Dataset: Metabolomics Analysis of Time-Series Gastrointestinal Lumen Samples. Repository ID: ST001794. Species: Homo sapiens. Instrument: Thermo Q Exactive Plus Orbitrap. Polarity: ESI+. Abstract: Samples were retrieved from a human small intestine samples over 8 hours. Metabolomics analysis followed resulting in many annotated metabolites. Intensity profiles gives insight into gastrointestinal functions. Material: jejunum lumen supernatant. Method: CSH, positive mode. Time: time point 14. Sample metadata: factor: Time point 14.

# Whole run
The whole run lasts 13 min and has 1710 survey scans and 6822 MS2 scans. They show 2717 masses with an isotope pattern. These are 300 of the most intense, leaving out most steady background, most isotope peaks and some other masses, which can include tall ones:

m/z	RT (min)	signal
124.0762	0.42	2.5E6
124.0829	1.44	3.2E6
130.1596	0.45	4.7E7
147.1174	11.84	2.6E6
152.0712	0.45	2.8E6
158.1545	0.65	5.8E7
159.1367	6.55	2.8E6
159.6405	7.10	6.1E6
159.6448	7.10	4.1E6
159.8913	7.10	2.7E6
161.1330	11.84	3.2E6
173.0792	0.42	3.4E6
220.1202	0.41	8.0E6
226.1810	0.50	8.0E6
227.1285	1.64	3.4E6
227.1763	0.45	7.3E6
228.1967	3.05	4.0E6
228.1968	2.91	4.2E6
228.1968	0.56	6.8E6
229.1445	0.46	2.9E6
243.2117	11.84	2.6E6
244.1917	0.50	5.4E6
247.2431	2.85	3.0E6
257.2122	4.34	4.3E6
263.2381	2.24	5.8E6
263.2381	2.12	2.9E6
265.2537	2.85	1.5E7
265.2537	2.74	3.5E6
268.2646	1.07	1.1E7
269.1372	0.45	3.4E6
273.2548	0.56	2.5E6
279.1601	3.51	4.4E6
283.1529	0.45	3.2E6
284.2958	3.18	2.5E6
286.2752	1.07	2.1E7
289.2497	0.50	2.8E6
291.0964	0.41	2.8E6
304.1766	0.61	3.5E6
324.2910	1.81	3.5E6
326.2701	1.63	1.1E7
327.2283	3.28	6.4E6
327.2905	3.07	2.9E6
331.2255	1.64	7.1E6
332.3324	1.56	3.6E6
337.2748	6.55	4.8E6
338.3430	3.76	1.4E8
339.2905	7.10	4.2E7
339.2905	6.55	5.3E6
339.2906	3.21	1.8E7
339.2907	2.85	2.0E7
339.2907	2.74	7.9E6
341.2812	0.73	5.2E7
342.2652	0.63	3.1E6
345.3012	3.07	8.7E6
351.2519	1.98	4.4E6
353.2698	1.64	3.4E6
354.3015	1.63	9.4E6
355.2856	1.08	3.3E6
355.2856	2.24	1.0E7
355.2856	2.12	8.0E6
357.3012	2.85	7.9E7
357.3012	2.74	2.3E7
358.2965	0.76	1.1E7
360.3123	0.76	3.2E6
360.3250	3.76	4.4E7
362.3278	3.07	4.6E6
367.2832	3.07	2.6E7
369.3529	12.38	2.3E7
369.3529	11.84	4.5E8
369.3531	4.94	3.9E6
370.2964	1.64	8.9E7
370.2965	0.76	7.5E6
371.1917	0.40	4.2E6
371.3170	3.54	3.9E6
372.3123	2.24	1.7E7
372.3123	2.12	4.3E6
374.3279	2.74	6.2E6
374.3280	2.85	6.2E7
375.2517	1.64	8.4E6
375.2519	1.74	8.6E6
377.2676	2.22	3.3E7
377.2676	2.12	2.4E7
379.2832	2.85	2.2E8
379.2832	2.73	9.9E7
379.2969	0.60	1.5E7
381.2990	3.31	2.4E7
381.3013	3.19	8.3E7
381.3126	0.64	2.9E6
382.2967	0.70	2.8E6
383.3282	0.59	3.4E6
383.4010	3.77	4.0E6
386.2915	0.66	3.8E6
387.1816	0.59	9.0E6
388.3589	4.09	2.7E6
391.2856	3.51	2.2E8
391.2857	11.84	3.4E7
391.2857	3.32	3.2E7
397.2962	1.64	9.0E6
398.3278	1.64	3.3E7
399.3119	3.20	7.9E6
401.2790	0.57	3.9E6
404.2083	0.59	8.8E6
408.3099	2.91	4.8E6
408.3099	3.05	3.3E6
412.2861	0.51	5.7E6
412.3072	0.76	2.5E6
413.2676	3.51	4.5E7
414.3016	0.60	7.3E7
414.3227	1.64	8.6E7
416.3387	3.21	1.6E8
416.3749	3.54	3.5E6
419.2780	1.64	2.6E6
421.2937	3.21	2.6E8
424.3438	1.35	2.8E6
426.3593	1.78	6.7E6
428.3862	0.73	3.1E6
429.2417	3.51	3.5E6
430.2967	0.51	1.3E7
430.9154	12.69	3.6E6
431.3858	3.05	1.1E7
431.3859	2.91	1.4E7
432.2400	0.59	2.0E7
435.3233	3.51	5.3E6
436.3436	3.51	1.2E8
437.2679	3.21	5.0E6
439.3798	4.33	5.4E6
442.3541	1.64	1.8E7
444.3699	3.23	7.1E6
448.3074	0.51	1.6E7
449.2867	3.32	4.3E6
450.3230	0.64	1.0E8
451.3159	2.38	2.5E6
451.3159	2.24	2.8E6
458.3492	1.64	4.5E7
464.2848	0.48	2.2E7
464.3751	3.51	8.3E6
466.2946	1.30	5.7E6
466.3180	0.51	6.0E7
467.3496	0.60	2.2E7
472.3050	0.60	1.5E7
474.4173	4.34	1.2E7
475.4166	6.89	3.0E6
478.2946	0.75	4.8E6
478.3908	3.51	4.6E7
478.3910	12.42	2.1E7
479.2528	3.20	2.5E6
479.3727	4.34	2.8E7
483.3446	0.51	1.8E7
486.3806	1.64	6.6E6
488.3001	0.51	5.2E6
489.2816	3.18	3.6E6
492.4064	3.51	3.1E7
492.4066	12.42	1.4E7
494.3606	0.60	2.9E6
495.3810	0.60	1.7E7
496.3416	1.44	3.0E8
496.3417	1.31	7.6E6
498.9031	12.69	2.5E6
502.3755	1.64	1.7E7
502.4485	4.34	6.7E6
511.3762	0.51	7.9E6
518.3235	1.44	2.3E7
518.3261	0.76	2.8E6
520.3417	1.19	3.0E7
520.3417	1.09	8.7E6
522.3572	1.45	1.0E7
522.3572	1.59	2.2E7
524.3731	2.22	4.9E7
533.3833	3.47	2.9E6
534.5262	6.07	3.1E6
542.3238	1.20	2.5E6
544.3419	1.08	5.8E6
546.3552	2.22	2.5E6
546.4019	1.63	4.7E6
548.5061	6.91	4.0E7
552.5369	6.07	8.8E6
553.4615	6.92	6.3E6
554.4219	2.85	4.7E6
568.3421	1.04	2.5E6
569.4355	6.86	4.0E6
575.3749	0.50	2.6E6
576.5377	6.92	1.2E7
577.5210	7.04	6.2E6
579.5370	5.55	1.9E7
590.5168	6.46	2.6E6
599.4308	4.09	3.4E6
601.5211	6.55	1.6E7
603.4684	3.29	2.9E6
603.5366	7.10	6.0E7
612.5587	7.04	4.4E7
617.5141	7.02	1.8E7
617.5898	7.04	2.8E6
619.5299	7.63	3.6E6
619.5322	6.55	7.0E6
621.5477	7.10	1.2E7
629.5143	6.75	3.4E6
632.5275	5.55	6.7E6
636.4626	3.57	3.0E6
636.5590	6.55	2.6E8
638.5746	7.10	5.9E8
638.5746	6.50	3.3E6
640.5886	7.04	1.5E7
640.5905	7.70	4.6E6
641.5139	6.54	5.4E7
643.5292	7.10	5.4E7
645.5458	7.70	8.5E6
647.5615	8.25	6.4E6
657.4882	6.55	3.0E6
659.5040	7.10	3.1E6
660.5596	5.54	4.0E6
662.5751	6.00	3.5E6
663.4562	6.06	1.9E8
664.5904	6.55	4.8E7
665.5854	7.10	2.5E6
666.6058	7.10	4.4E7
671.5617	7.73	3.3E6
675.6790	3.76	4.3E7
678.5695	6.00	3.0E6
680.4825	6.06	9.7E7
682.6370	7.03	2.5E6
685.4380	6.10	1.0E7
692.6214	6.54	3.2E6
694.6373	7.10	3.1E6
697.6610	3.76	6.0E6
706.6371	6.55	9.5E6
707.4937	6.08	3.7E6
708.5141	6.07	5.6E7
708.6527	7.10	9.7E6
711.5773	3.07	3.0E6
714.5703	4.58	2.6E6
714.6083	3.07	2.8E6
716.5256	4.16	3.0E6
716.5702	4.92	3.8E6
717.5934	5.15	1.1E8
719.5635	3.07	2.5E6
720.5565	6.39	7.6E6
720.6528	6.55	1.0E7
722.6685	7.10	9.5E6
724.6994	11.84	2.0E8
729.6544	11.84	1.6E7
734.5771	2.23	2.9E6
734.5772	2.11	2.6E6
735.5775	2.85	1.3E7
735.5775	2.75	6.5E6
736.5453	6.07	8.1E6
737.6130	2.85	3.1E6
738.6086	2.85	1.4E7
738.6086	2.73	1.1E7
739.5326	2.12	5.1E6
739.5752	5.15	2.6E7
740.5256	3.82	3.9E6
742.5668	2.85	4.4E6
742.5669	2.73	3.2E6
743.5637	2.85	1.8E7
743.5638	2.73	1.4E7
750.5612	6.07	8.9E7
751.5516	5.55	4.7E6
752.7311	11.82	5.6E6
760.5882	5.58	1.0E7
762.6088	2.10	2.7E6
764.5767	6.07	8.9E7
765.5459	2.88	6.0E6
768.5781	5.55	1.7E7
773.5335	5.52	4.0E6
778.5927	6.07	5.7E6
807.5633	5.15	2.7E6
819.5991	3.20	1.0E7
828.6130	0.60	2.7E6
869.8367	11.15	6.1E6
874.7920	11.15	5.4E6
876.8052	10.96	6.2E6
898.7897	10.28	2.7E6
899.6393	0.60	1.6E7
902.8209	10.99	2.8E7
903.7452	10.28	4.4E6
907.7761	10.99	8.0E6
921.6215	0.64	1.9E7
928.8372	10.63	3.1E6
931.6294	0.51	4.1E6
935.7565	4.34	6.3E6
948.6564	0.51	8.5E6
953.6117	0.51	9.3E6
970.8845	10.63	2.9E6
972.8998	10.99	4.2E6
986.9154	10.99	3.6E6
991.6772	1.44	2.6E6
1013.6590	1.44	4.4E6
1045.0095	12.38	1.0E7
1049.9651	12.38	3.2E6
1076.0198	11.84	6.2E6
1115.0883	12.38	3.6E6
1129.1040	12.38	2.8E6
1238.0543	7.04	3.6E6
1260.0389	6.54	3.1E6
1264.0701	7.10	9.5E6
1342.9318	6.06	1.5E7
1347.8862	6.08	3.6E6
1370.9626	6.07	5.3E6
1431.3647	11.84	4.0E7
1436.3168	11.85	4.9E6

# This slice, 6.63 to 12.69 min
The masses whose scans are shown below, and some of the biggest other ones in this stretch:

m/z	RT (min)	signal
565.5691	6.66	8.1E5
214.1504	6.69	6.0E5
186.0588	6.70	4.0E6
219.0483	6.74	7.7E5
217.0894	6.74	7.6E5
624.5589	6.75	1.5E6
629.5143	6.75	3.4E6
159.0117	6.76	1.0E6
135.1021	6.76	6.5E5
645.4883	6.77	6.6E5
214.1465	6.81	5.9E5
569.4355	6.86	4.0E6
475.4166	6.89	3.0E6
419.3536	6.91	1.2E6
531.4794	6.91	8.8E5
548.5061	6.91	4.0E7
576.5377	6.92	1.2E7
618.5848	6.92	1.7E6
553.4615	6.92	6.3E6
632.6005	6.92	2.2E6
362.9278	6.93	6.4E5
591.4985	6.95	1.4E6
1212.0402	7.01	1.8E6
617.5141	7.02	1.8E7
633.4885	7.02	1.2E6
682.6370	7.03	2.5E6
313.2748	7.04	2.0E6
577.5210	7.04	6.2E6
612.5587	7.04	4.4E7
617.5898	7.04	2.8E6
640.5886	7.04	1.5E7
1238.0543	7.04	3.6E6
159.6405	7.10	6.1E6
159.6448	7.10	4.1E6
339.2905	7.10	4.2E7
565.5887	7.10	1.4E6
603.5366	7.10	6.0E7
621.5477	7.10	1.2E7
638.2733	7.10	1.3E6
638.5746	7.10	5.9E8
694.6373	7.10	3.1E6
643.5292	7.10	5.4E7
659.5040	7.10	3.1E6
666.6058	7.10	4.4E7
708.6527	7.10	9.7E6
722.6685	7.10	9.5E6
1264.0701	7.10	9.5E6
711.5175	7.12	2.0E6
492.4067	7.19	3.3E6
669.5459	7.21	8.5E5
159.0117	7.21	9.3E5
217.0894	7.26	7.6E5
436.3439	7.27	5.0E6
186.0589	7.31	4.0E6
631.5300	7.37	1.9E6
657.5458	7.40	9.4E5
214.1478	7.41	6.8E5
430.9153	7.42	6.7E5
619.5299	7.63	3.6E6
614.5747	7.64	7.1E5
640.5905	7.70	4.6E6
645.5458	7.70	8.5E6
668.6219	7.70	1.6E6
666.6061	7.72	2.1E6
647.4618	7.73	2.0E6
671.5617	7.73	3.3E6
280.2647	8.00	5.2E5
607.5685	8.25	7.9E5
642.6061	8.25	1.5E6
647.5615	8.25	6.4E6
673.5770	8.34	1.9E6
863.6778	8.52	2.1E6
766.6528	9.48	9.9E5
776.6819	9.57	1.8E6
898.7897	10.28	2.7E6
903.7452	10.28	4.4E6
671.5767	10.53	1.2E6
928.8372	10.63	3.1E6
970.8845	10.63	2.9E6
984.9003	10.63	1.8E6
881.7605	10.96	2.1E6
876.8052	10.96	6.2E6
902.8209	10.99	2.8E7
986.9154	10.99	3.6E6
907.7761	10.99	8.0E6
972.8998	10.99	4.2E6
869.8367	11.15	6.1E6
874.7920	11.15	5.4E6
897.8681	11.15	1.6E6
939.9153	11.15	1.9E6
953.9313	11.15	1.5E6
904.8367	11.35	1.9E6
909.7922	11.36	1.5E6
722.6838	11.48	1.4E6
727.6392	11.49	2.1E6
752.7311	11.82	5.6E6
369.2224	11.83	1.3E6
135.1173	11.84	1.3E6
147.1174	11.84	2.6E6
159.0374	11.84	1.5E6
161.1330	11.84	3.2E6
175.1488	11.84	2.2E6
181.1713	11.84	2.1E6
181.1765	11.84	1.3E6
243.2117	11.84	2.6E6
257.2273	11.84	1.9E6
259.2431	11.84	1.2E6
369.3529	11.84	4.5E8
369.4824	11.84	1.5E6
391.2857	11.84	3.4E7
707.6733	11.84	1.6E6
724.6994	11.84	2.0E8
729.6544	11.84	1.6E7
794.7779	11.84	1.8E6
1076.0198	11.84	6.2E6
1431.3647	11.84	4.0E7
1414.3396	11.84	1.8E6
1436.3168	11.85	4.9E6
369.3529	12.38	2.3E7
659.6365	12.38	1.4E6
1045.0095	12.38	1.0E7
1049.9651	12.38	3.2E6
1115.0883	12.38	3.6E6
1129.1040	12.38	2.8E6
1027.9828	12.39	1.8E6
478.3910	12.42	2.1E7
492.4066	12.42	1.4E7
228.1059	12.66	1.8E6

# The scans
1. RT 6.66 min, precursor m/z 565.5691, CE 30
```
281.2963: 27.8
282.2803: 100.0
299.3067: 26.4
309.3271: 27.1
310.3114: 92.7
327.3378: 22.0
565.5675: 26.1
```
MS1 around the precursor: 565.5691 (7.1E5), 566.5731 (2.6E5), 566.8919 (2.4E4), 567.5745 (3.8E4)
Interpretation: Likely N-[2-(hexadecanoylamino)ethyl]octadecanamide, CCCCCCCCCCCCCCCCCC(=O)NCCNC(=O)CCCCCCCCCCCCCCC or a close isomer (C36H72N2O2, [M+H]+). Likely class: Fatty Acyls.
Fragment ions: m/z 565.5675 C36H73N2O2+ (precursor); m/z 327.3378 C20H43N2O+; m/z 310.3114 C20H40NO+; m/z 309.3271 C20H41N2+; m/z 299.3067 C18H39N2O+; m/z 282.2803 C18H36NO+; m/z 281.2963 C18H37N2+

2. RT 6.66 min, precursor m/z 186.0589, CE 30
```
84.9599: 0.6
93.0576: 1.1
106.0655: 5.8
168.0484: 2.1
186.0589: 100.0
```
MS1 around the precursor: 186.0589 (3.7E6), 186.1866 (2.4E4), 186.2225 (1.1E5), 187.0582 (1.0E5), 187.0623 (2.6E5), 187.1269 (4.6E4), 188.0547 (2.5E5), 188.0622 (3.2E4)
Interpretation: Best ion formula, uncertain: C8H12NO2S+. This spectrum alone may not be enough to confirm it.
Fragment ions: m/z 186.0589 C8H12NO2S+ (precursor); m/z 168.0484 C8H10NOS+; m/z 106.0655 C7H8N+; m/z 93.0576 C6H7N+•

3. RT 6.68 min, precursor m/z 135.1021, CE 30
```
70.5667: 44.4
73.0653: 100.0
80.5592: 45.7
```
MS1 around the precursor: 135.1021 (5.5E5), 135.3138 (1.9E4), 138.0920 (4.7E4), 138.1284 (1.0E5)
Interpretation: Likely formula C6H14O3 ([M+H]+, ion C6H15O3+). Likely class: Organooxygen compounds. A better scan would help confirm this.
Fragment ions: m/z 73.0653 C4H9O+
Structure candidates for C6H14O3 [M+H]+, most likely first: 2-(2-Ethoxyethoxy)ethanol, CCOCCOCCO 26%; none of these 74%

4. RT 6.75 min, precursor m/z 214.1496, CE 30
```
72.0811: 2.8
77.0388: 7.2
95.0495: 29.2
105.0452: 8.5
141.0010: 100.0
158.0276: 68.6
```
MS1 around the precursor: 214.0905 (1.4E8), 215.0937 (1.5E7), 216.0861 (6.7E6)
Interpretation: No confident formula. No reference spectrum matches. The spectrum may be mixed.

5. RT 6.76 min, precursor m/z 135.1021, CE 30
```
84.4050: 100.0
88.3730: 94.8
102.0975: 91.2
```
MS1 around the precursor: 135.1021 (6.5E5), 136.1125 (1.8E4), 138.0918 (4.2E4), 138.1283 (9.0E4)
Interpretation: The ion is C6H15O3+. A better scan would help confirm this. Much of the strong signal is not assigned to this ion.

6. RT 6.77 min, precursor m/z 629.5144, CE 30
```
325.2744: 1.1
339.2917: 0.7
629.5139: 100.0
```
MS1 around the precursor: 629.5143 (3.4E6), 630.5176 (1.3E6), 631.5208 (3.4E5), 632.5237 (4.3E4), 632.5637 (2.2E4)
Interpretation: Best ion formula, uncertain: C38H70NaO5+.
Fragment ions: m/z 629.5139 C38H70NaO5+ (precursor); m/z 325.2744 C20H37O3+

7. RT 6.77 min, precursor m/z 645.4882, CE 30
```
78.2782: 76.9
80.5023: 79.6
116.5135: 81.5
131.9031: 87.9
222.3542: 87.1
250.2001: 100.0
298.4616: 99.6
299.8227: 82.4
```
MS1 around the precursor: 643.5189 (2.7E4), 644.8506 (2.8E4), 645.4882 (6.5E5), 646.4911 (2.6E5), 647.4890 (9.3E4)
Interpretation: Comes out with scan 6, and the two masses fit one molecule, C38H70O5, as [M+Na]+ there and [M+K]+ here. So this ion is probably C38H70KO5+.

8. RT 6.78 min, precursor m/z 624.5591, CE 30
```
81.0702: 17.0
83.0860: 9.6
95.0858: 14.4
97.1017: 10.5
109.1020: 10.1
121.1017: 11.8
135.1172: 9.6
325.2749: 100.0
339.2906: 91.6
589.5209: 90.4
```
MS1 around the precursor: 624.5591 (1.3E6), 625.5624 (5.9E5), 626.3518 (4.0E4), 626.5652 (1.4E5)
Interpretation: Elutes with scan 6, and together they fit one molecule, C38H70O5, as [M+Na]+ there and [M+NH4]+ here. DG 17:1_18:1, C38H70O5, [M+NH4]+; diacylglycerol by its class-specific fragments.
Fragment ions: m/z 589.5209 C38H69O4+; m/z 339.2906 C21H39O3+; m/z 325.2749 C20H37O3+; m/z 135.1172 C10H15+; m/z 121.1017 C9H13+; m/z 109.1020 C8H13+; m/z 97.1017 C7H13+; m/z 95.0858 C7H11+; m/z 83.0860 C6H11+; m/z 81.0702 C6H9+

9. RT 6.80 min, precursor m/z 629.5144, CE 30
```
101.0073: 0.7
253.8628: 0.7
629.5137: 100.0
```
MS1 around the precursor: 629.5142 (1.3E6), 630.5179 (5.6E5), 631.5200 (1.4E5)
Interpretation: Appears at about the same time as scan 8, and the two masses fit one molecule, C38H70O5, as [M+NH4]+ there and [M+Na]+ here. So this ion is probably C38H70NaO5+.

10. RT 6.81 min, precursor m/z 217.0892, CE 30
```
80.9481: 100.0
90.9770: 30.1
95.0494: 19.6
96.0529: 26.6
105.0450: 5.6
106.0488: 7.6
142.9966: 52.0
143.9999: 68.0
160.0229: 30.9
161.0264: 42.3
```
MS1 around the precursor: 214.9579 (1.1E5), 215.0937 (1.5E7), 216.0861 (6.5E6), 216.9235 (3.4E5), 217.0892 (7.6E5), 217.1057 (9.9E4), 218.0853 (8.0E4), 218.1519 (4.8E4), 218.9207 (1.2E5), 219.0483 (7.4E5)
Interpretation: Precursor loses C4H8 to 161.0264. Small ions: 95.0494 C6H7O+. No confident formula. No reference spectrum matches.

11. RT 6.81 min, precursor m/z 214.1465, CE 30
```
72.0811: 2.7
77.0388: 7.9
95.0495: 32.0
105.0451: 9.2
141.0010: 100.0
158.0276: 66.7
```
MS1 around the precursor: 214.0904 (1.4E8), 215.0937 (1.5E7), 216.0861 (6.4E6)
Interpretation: No confident formula. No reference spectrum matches. The spectrum may be mixed.

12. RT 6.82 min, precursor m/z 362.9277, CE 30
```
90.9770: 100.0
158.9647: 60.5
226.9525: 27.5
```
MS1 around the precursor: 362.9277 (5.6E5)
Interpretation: Likely salt cluster ion.

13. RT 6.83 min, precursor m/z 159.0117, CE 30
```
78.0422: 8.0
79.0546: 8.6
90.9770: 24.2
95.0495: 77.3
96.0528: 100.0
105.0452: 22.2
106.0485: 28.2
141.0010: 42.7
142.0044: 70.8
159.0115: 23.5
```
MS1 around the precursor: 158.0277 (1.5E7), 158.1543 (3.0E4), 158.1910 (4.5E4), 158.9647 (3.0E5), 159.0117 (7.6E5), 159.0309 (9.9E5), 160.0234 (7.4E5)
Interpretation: The ion is C6H7O3S+. Much of the strong signal is not assigned to this ion. The spectrum may be mixed.

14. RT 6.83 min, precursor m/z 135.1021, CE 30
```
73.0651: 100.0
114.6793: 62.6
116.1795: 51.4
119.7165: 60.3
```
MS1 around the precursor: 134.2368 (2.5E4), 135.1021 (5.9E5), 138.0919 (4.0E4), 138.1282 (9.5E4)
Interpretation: The ion is C6H15O3+. A better scan would help confirm this. Much of the strong signal is not assigned to this ion.

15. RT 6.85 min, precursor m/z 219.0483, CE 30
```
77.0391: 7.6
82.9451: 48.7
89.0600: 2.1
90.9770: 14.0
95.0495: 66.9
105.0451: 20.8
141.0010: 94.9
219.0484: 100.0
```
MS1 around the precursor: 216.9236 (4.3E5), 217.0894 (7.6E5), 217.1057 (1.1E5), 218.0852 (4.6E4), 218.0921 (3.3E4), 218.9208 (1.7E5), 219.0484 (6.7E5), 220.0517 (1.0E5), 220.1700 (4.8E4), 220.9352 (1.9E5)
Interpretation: [M+H]+ of C12H10O2S, probably Diphenylsulfone, O=S(=O)(c1ccccc1)c1ccccc1. Likely class: Benzene and substituted derivatives.
Fragment ions: m/z 219.0484 C12H11O2S+ (precursor); m/z 141.0010 C6H5O2S+; m/z 95.0495 C6H7O+; m/z 77.0391 C6H5+ phenyl
Structure candidates for C12H10O2S [M+H]+, most likely first: Diphenylsulfone, O=S(=O)(c1ccccc1)c1ccccc1 86%; none of these 14%

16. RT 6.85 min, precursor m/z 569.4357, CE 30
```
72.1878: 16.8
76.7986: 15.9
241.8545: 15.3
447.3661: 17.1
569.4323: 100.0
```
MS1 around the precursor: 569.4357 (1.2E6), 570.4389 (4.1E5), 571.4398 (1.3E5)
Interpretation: The ion is C35H62KO3+. Another ion of the same compound would help confirm this.

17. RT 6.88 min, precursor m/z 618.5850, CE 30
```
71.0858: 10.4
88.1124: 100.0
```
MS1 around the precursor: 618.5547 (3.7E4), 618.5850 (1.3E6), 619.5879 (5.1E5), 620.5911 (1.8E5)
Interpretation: Best ion formula, uncertain: C40H76NO3+. A better scan would help confirm this.
Fragment ions: m/z 88.1124 C5H14N+; m/z 71.0858 C5H11+

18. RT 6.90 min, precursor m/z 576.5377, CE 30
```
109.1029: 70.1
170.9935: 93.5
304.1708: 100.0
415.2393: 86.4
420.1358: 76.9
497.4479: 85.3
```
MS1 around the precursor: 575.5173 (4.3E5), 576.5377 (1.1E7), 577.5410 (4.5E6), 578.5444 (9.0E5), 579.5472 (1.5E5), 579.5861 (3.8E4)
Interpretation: Likely inorganic or metal-containing ion. A better scan would help confirm this.

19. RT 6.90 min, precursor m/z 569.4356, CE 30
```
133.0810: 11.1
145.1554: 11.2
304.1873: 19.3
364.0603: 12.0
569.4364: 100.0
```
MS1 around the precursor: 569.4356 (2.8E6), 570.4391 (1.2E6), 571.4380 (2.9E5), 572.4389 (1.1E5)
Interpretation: The ion is C35H62KO3+. Another ion of the same compound would help confirm this.

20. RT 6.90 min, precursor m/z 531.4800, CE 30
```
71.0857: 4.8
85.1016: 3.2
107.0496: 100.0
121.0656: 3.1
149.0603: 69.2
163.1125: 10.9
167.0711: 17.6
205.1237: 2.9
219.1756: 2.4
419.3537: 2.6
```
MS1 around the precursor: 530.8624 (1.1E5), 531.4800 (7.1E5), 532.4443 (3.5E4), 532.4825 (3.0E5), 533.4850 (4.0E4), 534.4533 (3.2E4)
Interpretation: Likely Irganox 1076, CCCCCCCCCCCCCCCCCCOC(=O)CCc1cc(C(C)(C)C)c(O)c(C(C)(C)C)c1 or a close isomer (C35H62O3, [M+H]+). Likely class: Fatty Acyls.
Fragment ions: m/z 167.0711 C9H11O3+; m/z 163.1125 C11H15O+; m/z 149.0603 C9H9O2+; m/z 107.0496 C7H7O+; m/z 71.0857 C5H11+

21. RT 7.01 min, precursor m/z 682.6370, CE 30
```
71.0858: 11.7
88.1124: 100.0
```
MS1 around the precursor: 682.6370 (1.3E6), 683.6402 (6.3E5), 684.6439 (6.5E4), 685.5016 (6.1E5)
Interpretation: Best ion formula, uncertain: C42H84NO5+.
Fragment ions: m/z 71.0858 C5H11+

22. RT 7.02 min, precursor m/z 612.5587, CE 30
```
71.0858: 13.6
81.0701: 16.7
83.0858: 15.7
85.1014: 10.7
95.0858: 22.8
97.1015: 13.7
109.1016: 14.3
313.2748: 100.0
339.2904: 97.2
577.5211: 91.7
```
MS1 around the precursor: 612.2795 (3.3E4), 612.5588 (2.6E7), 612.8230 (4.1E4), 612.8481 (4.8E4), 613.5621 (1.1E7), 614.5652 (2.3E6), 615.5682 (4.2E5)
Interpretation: DG 16:0_18:1, C37H70O5, [M+NH4]+; diacylglycerol by its class-specific fragments. Chain lengths come from the fragments; sn-positions and double-bond positions are open.
Fragment ions: m/z 577.5211 C37H69O4+; m/z 339.2904 C21H39O3+; m/z 313.2748 C19H37O3+; m/z 109.1016 C8H13+; m/z 97.1015 C7H13+; m/z 95.0858 C7H11+; m/z 85.1014 C6H13+; m/z 83.0858 C6H11+; m/z 81.0701 C6H9+; m/z 71.0858 C5H11+

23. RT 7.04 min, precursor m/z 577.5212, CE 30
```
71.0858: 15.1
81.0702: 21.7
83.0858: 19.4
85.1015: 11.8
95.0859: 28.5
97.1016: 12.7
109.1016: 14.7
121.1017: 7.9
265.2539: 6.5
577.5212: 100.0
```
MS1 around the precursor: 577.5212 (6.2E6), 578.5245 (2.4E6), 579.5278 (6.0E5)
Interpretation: Comes out with scan 22, and the two masses fit one molecule, C37H70O5, as [M+NH4]+ there and [M+H-H2O]+ here. That would make the ion C37H69O4+.
Fragment ions: m/z 577.5212 C37H69O4+ (precursor); m/z 265.2539 C18H33O+; m/z 121.1017 C9H13+; m/z 109.1016 C8H13+; m/z 97.1016 C7H13+; m/z 95.0859 C7H11+; m/z 85.1015 C6H13+; m/z 83.0858 C6H11+; m/z 81.0702 C6H9+; m/z 71.0858 C5H11+

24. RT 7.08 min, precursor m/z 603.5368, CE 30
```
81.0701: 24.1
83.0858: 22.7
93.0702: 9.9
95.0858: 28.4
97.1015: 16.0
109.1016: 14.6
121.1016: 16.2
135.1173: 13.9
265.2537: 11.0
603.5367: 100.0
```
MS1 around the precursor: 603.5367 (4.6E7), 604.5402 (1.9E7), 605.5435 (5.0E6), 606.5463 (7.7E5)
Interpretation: The ion is C39H71O4+. Likely class: Glycerolipids.
Fragment ions: m/z 603.5367 C39H71O4+ (precursor); m/z 265.2537 C18H33O+; m/z 135.1173 C10H15+; m/z 121.1016 C9H13+; m/z 109.1016 C8H13+; m/z 97.1015 C7H13+; m/z 95.0858 C7H11+; m/z 93.0702 C7H9+; m/z 83.0858 C6H11+; m/z 81.0701 C6H9+

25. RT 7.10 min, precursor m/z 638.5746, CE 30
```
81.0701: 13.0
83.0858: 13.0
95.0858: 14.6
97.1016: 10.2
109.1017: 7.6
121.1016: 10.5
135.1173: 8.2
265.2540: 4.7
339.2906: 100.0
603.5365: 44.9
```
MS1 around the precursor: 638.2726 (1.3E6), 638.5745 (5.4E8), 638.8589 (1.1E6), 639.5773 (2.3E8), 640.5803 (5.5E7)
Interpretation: [M+NH4]+ of DG 18:1_18:1, C39H72O5 (rule-based lipid annotation).
Fragment ions: m/z 603.5365 C39H71O4+; m/z 339.2906 C21H39O3+; m/z 265.2540 C18H33O+; m/z 135.1173 C10H15+; m/z 121.1016 C9H13+; m/z 109.1017 C8H13+; m/z 97.1016 C7H13+; m/z 95.0858 C7H11+; m/z 83.0858 C6H11+; m/z 81.0701 C6H9+

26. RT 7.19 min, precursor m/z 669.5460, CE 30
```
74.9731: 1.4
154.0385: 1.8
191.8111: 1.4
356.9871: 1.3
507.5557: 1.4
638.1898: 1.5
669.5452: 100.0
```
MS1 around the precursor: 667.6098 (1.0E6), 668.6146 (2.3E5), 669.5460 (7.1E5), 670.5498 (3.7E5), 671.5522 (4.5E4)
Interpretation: Likely inorganic or metal-containing ion.

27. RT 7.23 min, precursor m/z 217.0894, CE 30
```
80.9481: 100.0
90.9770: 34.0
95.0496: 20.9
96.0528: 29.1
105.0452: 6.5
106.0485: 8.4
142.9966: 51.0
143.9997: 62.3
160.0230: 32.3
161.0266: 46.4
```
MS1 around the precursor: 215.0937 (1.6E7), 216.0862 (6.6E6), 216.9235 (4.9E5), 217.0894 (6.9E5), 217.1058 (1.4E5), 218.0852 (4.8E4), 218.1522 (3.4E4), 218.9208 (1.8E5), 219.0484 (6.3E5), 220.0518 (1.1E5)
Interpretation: Precursor loses C4H8 to 161.0266. Small ions: 95.0496 C6H7O+. No confident formula. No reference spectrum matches. The spectrum may be mixed.

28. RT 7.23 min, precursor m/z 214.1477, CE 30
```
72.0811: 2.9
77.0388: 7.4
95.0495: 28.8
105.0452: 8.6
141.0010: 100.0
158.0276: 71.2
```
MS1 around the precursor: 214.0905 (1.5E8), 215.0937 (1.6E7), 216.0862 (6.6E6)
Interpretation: No confident formula. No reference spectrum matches. The spectrum may be mixed.

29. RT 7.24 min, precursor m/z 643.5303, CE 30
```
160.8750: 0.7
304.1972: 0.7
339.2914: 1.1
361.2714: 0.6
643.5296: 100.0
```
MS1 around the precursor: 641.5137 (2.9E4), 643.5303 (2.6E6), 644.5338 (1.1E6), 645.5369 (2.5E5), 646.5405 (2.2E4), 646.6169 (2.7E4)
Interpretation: Comes out with scan 25, and the two masses fit one molecule, C39H72O5, as [M+NH4]+ there and [M+Na]+ here. That would make the ion C39H72NaO5+.

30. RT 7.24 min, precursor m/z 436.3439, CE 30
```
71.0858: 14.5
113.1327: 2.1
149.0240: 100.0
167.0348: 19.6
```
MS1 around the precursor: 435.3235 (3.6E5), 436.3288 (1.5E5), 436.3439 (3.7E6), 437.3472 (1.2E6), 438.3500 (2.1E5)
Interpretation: Likely formula C26H42O4 ([M+NH4]+, ion C26H46NO4+). Likely class: Benzene and substituted derivatives.
Fragment ions: m/z 167.0348 C8H7O4+; m/z 149.0240 C8H5O3+; m/z 71.0858 C5H11+
Structure candidates for C26H42O4 [M+NH4]+, most likely first: Dinonyl phthalate, CCCCCCCCCOC(=O)c1ccccc1C(=O)OCCCCCCCCC 11%; Octyl decyl phthalate, CCCCCCCCCCOC(=O)c1ccccc1C(=O)OCCCCCCCC 5%; 1-O-heptyl 2-O-undecyl benzene-1,2-dicarboxylate, CCCCCCCCCCCOC(=O)c1ccccc1C(=O)OCCCCCCC 4%; bis(2-ethylheptyl) benzene-1,2-dicarboxylate, CCCCCC(CC)COC(=O)c1ccccc1C(=O)OCC(CC)CCCCC 3%; none of these 77%

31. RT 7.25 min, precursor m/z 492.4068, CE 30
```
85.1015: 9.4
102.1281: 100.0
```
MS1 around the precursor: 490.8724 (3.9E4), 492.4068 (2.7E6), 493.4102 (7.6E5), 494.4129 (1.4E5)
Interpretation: Best ion formula, uncertain: C30H54NO4+.
Fragment ions: m/z 85.1015 C6H13+

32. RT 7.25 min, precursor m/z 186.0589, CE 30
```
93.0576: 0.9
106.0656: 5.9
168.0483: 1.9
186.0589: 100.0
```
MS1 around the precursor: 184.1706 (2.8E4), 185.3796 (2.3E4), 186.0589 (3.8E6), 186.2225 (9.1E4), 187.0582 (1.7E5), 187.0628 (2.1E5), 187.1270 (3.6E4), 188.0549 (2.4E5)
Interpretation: Best ion formula, uncertain: C8H12NO2S+. This spectrum alone may not be enough to confirm it.
Fragment ions: m/z 186.0589 C8H12NO2S+ (precursor); m/z 168.0483 C8H10NOS+; m/z 106.0656 C7H8N+; m/z 93.0576 C6H7N+•

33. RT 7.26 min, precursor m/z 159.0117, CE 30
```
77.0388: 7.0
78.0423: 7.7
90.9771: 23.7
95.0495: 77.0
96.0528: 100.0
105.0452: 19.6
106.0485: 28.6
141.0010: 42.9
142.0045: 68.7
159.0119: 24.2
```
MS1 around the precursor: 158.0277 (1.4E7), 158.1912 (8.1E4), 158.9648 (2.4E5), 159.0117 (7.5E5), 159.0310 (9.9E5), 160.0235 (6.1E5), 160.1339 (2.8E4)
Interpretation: The ion is C6H7O3S+. Much of the strong signal is not assigned to this ion. The spectrum may be mixed.

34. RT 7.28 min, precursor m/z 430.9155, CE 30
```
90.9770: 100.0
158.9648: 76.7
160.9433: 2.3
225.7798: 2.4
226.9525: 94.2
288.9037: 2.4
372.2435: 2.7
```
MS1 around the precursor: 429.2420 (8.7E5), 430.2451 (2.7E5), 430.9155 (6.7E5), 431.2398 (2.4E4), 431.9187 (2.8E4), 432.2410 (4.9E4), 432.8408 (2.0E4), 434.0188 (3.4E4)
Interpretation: Likely salt cluster ion.

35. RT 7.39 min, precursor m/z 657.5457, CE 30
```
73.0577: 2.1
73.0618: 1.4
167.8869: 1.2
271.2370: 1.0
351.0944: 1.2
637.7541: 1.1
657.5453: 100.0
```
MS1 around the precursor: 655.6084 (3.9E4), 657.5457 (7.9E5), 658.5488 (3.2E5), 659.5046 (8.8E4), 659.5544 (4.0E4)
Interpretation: The ion is C40H74NaO5+. Another ion of the same compound would help confirm this.

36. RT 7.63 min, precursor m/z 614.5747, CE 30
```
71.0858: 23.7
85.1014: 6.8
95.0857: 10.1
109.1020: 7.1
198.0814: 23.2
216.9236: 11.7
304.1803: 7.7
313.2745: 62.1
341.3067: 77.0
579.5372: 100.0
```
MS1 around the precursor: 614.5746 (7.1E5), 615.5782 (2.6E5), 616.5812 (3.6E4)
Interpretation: Lipid: DG 16:0_18:0 (C37H72O5, [M+NH4]+).
Fragment ions: m/z 579.5372 C37H71O4+; m/z 341.3067 C21H41O3+; m/z 313.2745 C19H37O3+; m/z 109.1020 C8H13+; m/z 95.0857 C7H11+; m/z 85.1014 C6H13+; m/z 71.0858 C5H11+

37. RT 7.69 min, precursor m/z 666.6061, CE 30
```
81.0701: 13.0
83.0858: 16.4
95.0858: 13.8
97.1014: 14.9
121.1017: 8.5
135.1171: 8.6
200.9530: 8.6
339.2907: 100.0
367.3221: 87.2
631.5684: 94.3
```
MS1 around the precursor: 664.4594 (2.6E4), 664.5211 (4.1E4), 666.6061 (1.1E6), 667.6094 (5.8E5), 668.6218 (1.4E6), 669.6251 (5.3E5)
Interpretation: The fragments point to diacylglycerol: DG 18:1_20:1, C41H76O5, [M+NH4]+.
Fragment ions: m/z 631.5684 C41H75O4+; m/z 367.3221 C23H43O3+; m/z 339.2907 C21H39O3+; m/z 135.1171 C10H15+; m/z 121.1017 C9H13+; m/z 97.1014 C7H13+; m/z 95.0858 C7H11+; m/z 83.0858 C6H11+; m/z 81.0701 C6H9+

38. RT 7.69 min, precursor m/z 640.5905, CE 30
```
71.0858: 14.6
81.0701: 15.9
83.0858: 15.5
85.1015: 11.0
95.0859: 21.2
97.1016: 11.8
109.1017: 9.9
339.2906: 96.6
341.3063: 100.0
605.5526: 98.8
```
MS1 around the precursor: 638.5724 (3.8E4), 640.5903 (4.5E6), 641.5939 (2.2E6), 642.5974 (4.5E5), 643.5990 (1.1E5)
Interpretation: Level 3: DG 18:0_18:1 | C39H74O5 | [M+NH4]+.
Fragment ions: m/z 605.5526 C39H73O4+; m/z 341.3063 C21H41O3+; m/z 339.2906 C21H39O3+; m/z 109.1017 C8H13+; m/z 97.1016 C7H13+; m/z 95.0859 C7H11+; m/z 85.1015 C6H13+; m/z 83.0858 C6H11+; m/z 81.0701 C6H9+; m/z 71.0858 C5H11+

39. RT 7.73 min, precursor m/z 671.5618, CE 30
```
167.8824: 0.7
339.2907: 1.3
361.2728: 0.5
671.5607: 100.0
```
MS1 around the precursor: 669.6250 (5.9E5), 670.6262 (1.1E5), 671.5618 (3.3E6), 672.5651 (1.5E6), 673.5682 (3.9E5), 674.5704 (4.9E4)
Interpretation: Appears at about the same time as scan 37, and the two masses fit one molecule, C41H76O5, as [M+NH4]+ there and [M+Na]+ here. That would make the ion C41H76NaO5+.
Fragment ions: m/z 671.5607 C41H76NaO5+ (precursor); m/z 361.2728 C21H38NaO3+; m/z 339.2907 C21H39O3+

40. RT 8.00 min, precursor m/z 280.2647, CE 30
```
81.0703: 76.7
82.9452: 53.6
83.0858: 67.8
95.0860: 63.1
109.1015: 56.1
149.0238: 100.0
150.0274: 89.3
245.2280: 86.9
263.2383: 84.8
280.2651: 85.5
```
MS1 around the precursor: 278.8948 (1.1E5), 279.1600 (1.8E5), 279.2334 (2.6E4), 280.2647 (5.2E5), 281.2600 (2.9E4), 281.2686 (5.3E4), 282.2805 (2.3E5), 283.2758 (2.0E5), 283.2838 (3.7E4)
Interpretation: The ion is C18H34NO+.
Fragment ions: m/z 280.2651 C18H34NO+ (precursor); m/z 263.2383 C18H31O+; m/z 245.2280 C18H29+; m/z 109.1015 C8H13+; m/z 95.0860 C7H11+; m/z 83.0858 C6H11+; m/z 81.0703 C6H9+

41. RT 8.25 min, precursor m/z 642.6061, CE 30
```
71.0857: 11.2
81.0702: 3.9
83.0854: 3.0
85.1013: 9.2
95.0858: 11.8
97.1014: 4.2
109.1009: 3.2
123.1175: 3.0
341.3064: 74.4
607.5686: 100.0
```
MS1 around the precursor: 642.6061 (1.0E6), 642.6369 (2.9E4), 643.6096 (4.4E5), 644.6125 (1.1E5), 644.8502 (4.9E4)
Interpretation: diacylglycerol; DG 18:0_18:0; C39H76O5; [M+NH4]+. Branching and the place of the chain on the backbone are not determined.
Fragment ions: m/z 607.5686 C39H75O4+; m/z 341.3064 C21H41O3+; m/z 97.1014 C7H13+; m/z 95.0858 C7H11+; m/z 85.1013 C6H13+; m/z 71.0857 C5H11+

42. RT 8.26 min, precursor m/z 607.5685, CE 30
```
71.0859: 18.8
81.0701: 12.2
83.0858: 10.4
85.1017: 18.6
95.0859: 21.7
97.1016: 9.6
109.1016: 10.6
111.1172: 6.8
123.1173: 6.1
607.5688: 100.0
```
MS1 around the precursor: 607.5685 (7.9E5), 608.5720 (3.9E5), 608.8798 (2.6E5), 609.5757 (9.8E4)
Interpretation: Appears at about the same time as scan 41, and together they fit one molecule, C39H76O5, as [M+NH4]+ there and [M+H-H2O]+ here. So this ion is probably C39H75O4+.
Fragment ions: m/z 607.5688 C39H75O4+ (precursor); m/z 123.1173 C9H15+; m/z 111.1172 C8H15+; m/z 109.1016 C8H13+; m/z 97.1016 C7H13+; m/z 95.0859 C7H11+; m/z 85.1017 C6H13+; m/z 83.0858 C6H11+; m/z 81.0701 C6H9+; m/z 71.0859 C5H11+

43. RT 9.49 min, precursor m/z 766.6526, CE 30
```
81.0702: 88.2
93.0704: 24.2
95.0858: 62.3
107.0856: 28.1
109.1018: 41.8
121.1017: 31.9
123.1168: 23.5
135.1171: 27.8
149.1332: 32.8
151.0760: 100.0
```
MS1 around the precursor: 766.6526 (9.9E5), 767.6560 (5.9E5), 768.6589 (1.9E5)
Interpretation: Tentatively Plastoquinone, CC(C)=CCCC(C)=CCCC(C)=CCCC(C)=CCCC(C)=CCCC(C)=CCCC(C)=CCCC(C)=CCCC(C)=CCC1=CC(=O)C(C)=C(C)C1=O (C53H80O2, [M+NH4]+). Likely class: Prenol lipids.
Fragment ions: m/z 151.0760 C9H11O2+; m/z 149.1332 C11H17+; m/z 135.1171 C10H15+; m/z 123.1168 C9H15+; m/z 121.1017 C9H13+; m/z 109.1018 C8H13+; m/z 107.0856 C8H11+; m/z 95.0858 C7H11+; m/z 93.0704 C7H9+; m/z 81.0702 C6H9+
Structure candidates for C53H80O2 [M+NH4]+, most likely first: Plastoquinone, CC(C)=CCCC(C)=CCCC(C)=CCCC(C)=CCCC(C)=CCCC(C)=CCCC(C)=CCCC(C)=CCCC(C)=CCC1=CC(=O)C(C)=C(C)C1=O 67%; none of these 33%

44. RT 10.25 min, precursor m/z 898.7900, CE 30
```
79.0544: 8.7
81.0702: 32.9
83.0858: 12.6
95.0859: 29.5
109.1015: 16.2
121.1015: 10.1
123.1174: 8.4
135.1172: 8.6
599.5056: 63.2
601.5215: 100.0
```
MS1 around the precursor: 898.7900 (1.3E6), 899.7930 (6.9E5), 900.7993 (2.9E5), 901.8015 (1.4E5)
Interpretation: Lipid: TG 54:5 (C57H100O6, [M+NH4]+). Sum composition; the individual chains are not resolved.
Fragment ions: m/z 601.5215 C39H69O4+; m/z 599.5056 C39H67O4+; m/z 135.1172 C10H15+; m/z 123.1174 C9H15+; m/z 121.1015 C9H13+; m/z 109.1015 C8H13+; m/z 95.0859 C7H11+; m/z 83.0858 C6H11+; m/z 81.0702 C6H9+; m/z 79.0544 C6H7+

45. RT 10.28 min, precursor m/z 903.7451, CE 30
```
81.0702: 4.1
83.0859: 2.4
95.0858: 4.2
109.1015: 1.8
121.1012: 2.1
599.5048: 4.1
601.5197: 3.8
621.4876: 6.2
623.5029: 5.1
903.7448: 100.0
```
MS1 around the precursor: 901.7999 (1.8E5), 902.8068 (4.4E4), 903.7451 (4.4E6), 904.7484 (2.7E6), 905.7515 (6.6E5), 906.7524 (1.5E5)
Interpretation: Comes out with scan 44, and together they fit one molecule, C57H100O6, as [M+NH4]+ there and [M+Na]+ here. The ion is then C57H100NaO6+.
Fragment ions: m/z 903.7448 C57H100NaO6+ (precursor); m/z 623.5029 C39H68NaO4+; m/z 621.4876 C39H66NaO4+; m/z 121.1012 C9H13+; m/z 109.1015 C8H13+; m/z 95.0858 C7H11+; m/z 83.0859 C6H11+; m/z 81.0702 C6H9+

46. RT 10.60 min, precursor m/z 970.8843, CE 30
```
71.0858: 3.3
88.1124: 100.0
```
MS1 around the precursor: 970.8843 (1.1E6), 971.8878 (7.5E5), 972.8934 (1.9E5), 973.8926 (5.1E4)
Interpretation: The ion is C62H116NO6+. Likely class: Glycerolipids.

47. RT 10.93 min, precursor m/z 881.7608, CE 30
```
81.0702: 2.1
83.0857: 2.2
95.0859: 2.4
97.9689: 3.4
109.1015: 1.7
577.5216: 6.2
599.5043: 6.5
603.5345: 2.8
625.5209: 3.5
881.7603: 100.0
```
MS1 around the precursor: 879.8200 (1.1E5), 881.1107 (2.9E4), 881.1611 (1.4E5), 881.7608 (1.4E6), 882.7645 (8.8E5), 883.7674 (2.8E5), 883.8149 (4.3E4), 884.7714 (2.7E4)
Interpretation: Likely formula C55H102O6 ([M+Na]+, ion C55H102NaO6+). Likely class: Glycerolipids.
Fragment ions: m/z 881.7603 C55H102NaO6+ (precursor); m/z 603.5345 C37H72NaO4+; m/z 577.5216 C37H69O4+; m/z 109.1015 C8H13+; m/z 95.0859 C7H11+; m/z 83.0857 C6H11+; m/z 81.0702 C6H9+

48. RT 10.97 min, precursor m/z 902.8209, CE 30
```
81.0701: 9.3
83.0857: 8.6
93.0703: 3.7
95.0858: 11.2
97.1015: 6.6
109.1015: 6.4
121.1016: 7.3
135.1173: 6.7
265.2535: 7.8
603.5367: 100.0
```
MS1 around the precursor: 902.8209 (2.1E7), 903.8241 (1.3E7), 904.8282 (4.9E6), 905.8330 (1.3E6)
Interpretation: triacylglycerol; TG 54:3; C57H104O6; [M+NH4]+.
Fragment ions: m/z 603.5367 C39H71O4+; m/z 265.2535 C18H33O+; m/z 135.1173 C10H15+; m/z 121.1016 C9H13+; m/z 109.1015 C8H13+; m/z 97.1015 C7H13+; m/z 95.0858 C7H11+; m/z 83.0857 C6H11+; m/z 81.0701 C6H9+

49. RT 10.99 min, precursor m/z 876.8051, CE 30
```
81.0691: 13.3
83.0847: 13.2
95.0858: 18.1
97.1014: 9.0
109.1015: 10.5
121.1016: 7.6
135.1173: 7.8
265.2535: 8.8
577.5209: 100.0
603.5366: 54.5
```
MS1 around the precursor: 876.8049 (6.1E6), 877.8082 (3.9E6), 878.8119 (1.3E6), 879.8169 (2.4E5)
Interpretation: Comes out with scan 47, and together they fit one molecule, C55H102O6, as [M+Na]+ there and [M+NH4]+ here. triacylglycerol; TG 52:2; C55H102O6; [M+NH4]+.
Fragment ions: m/z 603.5366 C39H71O4+; m/z 577.5209 C37H69O4+; m/z 265.2535 C18H33O+; m/z 135.1173 C10H15+; m/z 121.1016 C9H13+; m/z 109.1015 C8H13+; m/z 97.1014 C7H13+; m/z 95.0858 C7H11+

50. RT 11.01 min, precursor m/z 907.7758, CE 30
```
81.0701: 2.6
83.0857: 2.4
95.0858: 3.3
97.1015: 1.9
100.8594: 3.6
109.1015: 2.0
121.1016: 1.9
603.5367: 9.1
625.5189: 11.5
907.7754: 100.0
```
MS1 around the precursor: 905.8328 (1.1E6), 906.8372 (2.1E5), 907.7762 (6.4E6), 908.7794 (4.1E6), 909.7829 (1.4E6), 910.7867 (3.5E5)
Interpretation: Comes out with scan 48, and the two masses fit one molecule, C57H104O6, as [M+NH4]+ there and [M+Na]+ here. That would make the ion C57H104NaO6+.
Fragment ions: m/z 907.7754 C57H104NaO6+ (precursor); m/z 625.5189 C39H70NaO4+; m/z 603.5367 C39H71O4+; m/z 121.1016 C9H13+; m/z 109.1015 C8H13+; m/z 97.1015 C7H13+; m/z 95.0858 C7H11+; m/z 83.0857 C6H11+; m/z 81.0701 C6H9+

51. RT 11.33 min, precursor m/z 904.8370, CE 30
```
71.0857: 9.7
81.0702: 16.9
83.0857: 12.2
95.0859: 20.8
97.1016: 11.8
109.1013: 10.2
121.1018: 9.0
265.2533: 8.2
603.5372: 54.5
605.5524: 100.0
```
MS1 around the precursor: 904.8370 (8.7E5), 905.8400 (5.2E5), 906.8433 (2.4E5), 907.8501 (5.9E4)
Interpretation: [M+NH4]+ of TG 54:2, C57H106O6 (rule-based lipid annotation).
Fragment ions: m/z 605.5524 C39H73O4+; m/z 603.5372 C39H71O4+; m/z 265.2533 C18H33O+; m/z 121.1018 C9H13+; m/z 109.1013 C8H13+; m/z 97.1016 C7H13+; m/z 95.0859 C7H11+; m/z 83.0857 C6H11+; m/z 81.0702 C6H9+; m/z 71.0857 C5H11+

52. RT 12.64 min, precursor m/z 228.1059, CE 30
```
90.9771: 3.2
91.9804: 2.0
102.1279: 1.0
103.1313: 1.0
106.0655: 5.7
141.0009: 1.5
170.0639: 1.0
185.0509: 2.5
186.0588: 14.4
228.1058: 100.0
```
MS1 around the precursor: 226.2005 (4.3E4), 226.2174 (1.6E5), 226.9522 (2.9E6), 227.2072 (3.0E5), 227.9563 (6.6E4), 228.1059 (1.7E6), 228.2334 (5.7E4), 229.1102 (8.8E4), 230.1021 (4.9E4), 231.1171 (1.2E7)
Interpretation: Formula C11H17NO2S ([M+H]+), rings plus double bonds: 4. No structure assigned.
Fragment ions: m/z 228.1058 C11H18NO2S+ (precursor); m/z 186.0588 C8H12NO2S+; m/z 185.0509 C8H11NO2S+•; m/z 170.0639 C8H12NOS+; m/z 141.0009 C6H5O2S+; m/z 106.0655 C7H8N+; m/z 91.9804 CH2NO2S+

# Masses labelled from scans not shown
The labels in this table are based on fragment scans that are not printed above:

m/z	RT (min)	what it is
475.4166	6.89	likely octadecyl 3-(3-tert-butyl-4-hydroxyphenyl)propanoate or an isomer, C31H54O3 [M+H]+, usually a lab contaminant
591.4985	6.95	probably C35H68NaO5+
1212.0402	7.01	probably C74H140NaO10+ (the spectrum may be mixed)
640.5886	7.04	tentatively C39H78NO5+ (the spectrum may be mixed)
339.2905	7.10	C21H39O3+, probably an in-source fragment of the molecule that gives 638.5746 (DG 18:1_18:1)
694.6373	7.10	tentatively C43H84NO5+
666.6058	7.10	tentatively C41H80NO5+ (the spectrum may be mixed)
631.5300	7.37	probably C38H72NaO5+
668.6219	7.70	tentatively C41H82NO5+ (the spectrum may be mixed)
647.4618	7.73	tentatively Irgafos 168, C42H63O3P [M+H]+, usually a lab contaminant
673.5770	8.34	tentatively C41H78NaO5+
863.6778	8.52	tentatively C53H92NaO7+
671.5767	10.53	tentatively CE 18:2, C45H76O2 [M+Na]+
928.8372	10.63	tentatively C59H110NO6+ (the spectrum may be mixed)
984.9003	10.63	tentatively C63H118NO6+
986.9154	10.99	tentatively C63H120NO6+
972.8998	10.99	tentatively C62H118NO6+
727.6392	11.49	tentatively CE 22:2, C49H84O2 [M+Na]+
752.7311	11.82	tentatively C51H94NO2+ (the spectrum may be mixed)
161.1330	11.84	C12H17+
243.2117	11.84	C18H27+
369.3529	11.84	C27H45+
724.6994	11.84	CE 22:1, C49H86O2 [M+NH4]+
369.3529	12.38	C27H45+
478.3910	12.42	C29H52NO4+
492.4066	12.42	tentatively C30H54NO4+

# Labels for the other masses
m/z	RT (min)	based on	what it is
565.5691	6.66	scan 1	likely N-[2-(hexadecanoylamino)ethyl]octadecanamide or an isomer, C36H72N2O2 [M+H]+, usually a lab contaminant
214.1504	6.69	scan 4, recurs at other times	unknown (perhaps background, or a peak's tail)
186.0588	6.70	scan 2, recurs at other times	tentatively C8H12NO2S+ (perhaps background, or a peak's tail)
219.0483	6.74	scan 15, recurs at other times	likely Diphenylsulfone, C12H10O2S [M+H]+, usually a lab contaminant (perhaps background, or a peak's tail)
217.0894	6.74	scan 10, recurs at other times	unknown (perhaps background, or a peak's tail)
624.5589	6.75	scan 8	DG 17:1_18:1, C38H70O5 [M+NH4]+
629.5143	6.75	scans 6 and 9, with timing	probably [M+Na]+ of the molecule that gives 624.5589 (DG 17:1_18:1)
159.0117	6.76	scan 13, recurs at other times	probably C6H7O3S+ (the spectrum may be mixed) (perhaps background, or a peak's tail)
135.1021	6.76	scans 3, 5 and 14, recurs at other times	probably C6H14O3 [M+H]+ (perhaps background, or a peak's tail)
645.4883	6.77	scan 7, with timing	probably [M+K]+ of the molecule that gives 624.5589 (DG 17:1_18:1)
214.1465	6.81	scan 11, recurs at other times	unknown (perhaps background, or a peak's tail)
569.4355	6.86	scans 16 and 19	probably C35H62KO3+
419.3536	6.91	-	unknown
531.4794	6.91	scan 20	likely Irganox 1076 or an isomer, C35H62O3 [M+H]+, usually a lab contaminant
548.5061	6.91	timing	probably [M+NH4]+ of the molecule that gives 531.4794 (likely Irganox 1076 or an isomer), usually a lab contaminant
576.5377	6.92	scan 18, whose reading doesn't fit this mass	unknown
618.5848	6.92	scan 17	tentatively C40H76NO3+
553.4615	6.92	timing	probably [M+Na]+ of the molecule that gives 531.4794 (likely Irganox 1076 or an isomer), usually a lab contaminant
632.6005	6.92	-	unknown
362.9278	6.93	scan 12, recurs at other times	probably a salt cluster ion (perhaps background, or a peak's tail)
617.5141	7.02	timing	probably [M+Na]+ of the molecule that gives 612.5587 (DG 16:0_18:1)
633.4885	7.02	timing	probably [M+K]+ of the molecule that gives 612.5587 (DG 16:0_18:1)
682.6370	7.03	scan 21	tentatively C42H84NO5+
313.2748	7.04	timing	probably an in-source fragment of the molecule that gives 612.5587 (DG 16:0_18:1)
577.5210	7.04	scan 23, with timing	probably [M+H-H2O]+ of the molecule that gives 612.5587 (DG 16:0_18:1)
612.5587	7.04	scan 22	DG 16:0_18:1, C37H70O5 [M+NH4]+
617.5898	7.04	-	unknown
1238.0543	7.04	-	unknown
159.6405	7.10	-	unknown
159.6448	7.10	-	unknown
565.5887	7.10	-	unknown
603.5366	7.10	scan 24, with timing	probably [M+H-H2O]+ of the molecule that gives 638.5746 (DG 18:1_18:1)
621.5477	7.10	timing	probably [M+H]+ of the molecule that gives 638.5746 (DG 18:1_18:1)
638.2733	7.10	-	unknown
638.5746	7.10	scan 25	DG 18:1_18:1, C39H72O5 [M+NH4]+
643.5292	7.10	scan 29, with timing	probably [M+Na]+ of the molecule that gives 638.5746 (DG 18:1_18:1)
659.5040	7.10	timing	probably [M+K]+ of the molecule that gives 638.5746 (DG 18:1_18:1)
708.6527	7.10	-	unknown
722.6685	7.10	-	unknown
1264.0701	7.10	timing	probably [2M+Na]+ of the molecule that gives 638.5746 (DG 18:1_18:1)
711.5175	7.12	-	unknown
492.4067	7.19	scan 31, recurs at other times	tentatively C30H54NO4+ (perhaps background, or a peak's tail)
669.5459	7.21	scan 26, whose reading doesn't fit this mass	unknown
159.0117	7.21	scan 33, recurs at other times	probably C6H7O3S+ (the spectrum may be mixed) (perhaps background, or a peak's tail)
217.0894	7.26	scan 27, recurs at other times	unknown (perhaps background, or a peak's tail)
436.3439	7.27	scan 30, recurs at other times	probably C26H42O4 [M+NH4]+ (perhaps background, or a peak's tail)
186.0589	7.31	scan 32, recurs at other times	tentatively C8H12NO2S+ (perhaps background, or a peak's tail)
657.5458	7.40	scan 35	probably C40H74NaO5+
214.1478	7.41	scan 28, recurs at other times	unknown (perhaps background, or a peak's tail)
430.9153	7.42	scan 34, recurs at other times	probably a salt cluster ion (perhaps background, or a peak's tail)
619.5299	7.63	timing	probably [M+Na]+ of the molecule that gives 614.5747 (DG 16:0_18:0)
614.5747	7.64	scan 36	DG 16:0_18:0, C37H72O5 [M+NH4]+
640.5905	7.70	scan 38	DG 18:0_18:1, C39H74O5 [M+NH4]+
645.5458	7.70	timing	probably [M+Na]+ of the molecule that gives 640.5905 (DG 18:0_18:1)
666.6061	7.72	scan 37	DG 18:1_20:1, C41H76O5 [M+NH4]+
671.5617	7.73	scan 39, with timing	probably [M+Na]+ of the molecule that gives 666.6061 (DG 18:1_20:1)
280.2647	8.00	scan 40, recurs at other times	C18H34NO+ (perhaps background, or a peak's tail)
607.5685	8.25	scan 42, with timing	probably [M+H-H2O]+ of the molecule that gives 642.6061 (DG 18:0_18:0)
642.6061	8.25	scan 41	DG 18:0_18:0, C39H76O5 [M+NH4]+
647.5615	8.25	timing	probably [M+Na]+ of the molecule that gives 642.6061 (DG 18:0_18:0)
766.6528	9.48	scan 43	tentatively Plastoquinone, C53H80O2 [M+NH4]+
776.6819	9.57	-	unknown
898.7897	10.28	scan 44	TG 54:5, C57H100O6 [M+NH4]+
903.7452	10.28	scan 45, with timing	probably [M+Na]+ of the molecule that gives 898.7897 (TG 54:5)
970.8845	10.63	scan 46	C62H116NO6+
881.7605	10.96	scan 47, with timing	probably [M+Na]+ of the molecule that gives 876.8052 (TG 52:2)
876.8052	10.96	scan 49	TG 52:2, C55H102O6 [M+NH4]+
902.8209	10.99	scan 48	TG 54:3, C57H104O6 [M+NH4]+
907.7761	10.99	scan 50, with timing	probably [M+Na]+ of the molecule that gives 902.8209 (TG 54:3)
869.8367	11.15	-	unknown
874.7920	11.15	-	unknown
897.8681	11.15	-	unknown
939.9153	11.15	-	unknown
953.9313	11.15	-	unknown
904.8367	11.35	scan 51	TG 54:2, C57H106O6 [M+NH4]+
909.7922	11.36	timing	probably [M+Na]+ of the molecule that gives 904.8367 (TG 54:2)
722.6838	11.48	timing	probably [M+NH4]+ of the molecule that gives 727.6392 (tentatively CE 22:2)
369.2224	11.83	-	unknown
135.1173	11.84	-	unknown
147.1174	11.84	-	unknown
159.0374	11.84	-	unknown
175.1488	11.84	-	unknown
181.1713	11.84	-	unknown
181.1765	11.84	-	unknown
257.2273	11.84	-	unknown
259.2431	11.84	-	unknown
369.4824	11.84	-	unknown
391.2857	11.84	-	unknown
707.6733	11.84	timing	probably [M+H]+ of the molecule that gives 724.6994 (CE 22:1)
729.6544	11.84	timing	probably [M+Na]+ of the molecule that gives 724.6994 (CE 22:1)
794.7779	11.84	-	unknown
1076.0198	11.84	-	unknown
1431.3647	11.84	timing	probably [2M+NH4]+ of the molecule that gives 724.6994 (CE 22:1)
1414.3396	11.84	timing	probably [2M+H]+ of the molecule that gives 724.6994 (CE 22:1)
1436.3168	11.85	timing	probably [2M+Na]+ of the molecule that gives 724.6994 (CE 22:1)
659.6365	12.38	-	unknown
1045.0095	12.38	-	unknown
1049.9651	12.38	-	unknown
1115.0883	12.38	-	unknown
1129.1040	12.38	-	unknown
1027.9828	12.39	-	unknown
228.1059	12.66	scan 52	probably C11H17NO2S [M+H]+

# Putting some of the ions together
- At 6.75 min, 3 masses probably come from one molecule, DG 17:1_18:1 (C38H70O5): 624.5589 [M+NH4]+, 629.5143 [M+Na]+ and 645.4883 [M+K]+.
- At 6.91 min, 3 masses probably come from one molecule, likely Irganox 1076 or an isomer (C35H62O3), usually a lab contaminant: 531.4794 [M+H]+, 553.4615 [M+Na]+ and 548.5061 [M+NH4]+.
- At 7.04 min, 5 masses probably come from one molecule, DG 16:0_18:1 (C37H70O5): 612.5587 [M+NH4]+, 617.5141 [M+Na]+, 633.4885 [M+K]+, 577.5210 [M+H-H2O]+ and 313.2748 fragment.
- At 7.10 min, 7 masses probably come from one molecule, DG 18:1_18:1 (C39H72O5): 638.5746 [M+NH4]+, 621.5477 [M+H]+, 643.5292 [M+Na]+, 659.5040 [M+K]+, 603.5366 [M+H-H2O]+, 1264.0701 [2M+Na]+ and 339.2905 fragment.
- At 7.64 min, 2 masses probably come from one molecule, DG 16:0_18:0 (C37H72O5): 614.5747 [M+NH4]+ and 619.5299 [M+Na]+.
- At 7.70 min, 2 masses probably come from one molecule, DG 18:0_18:1 (C39H74O5): 640.5905 [M+NH4]+ and 645.5458 [M+Na]+.
- At 7.72 min, 2 masses probably come from one molecule, DG 18:1_20:1 (C41H76O5): 666.6061 [M+NH4]+ and 671.5617 [M+Na]+.
- At 8.25 min, 3 masses probably come from one molecule, DG 18:0_18:0 (C39H76O5): 642.6061 [M+NH4]+, 647.5615 [M+Na]+ and 607.5685 [M+H-H2O]+.
- At 10.28 min, 2 masses probably come from one molecule, TG 54:5 (C57H100O6): 898.7897 [M+NH4]+ and 903.7452 [M+Na]+.
- At 10.96 min, 2 masses probably come from one molecule, TG 52:2 (C55H102O6): 876.8052 [M+NH4]+ and 881.7605 [M+Na]+.
- At 10.99 min, 2 masses probably come from one molecule, TG 54:3 (C57H104O6): 902.8209 [M+NH4]+ and 907.7761 [M+Na]+.
- At 11.35 min, 2 masses probably come from one molecule, TG 54:2 (C57H106O6): 904.8367 [M+NH4]+ and 909.7922 [M+Na]+.
- At 11.49 min, 2 masses probably come from one molecule, tentatively CE 22:2 (C49H84O2): 727.6392 [M+Na]+ and 722.6838 [M+NH4]+.
- At 11.84 min, 6 masses probably come from one molecule, CE 22:1 (C49H86O2): 724.6994 [M+NH4]+, 707.6733 [M+H]+, 729.6544 [M+Na]+, 1414.3396 [2M+H]+, 1436.3168 [2M+Na]+ and 1431.3647 [2M+NH4]+.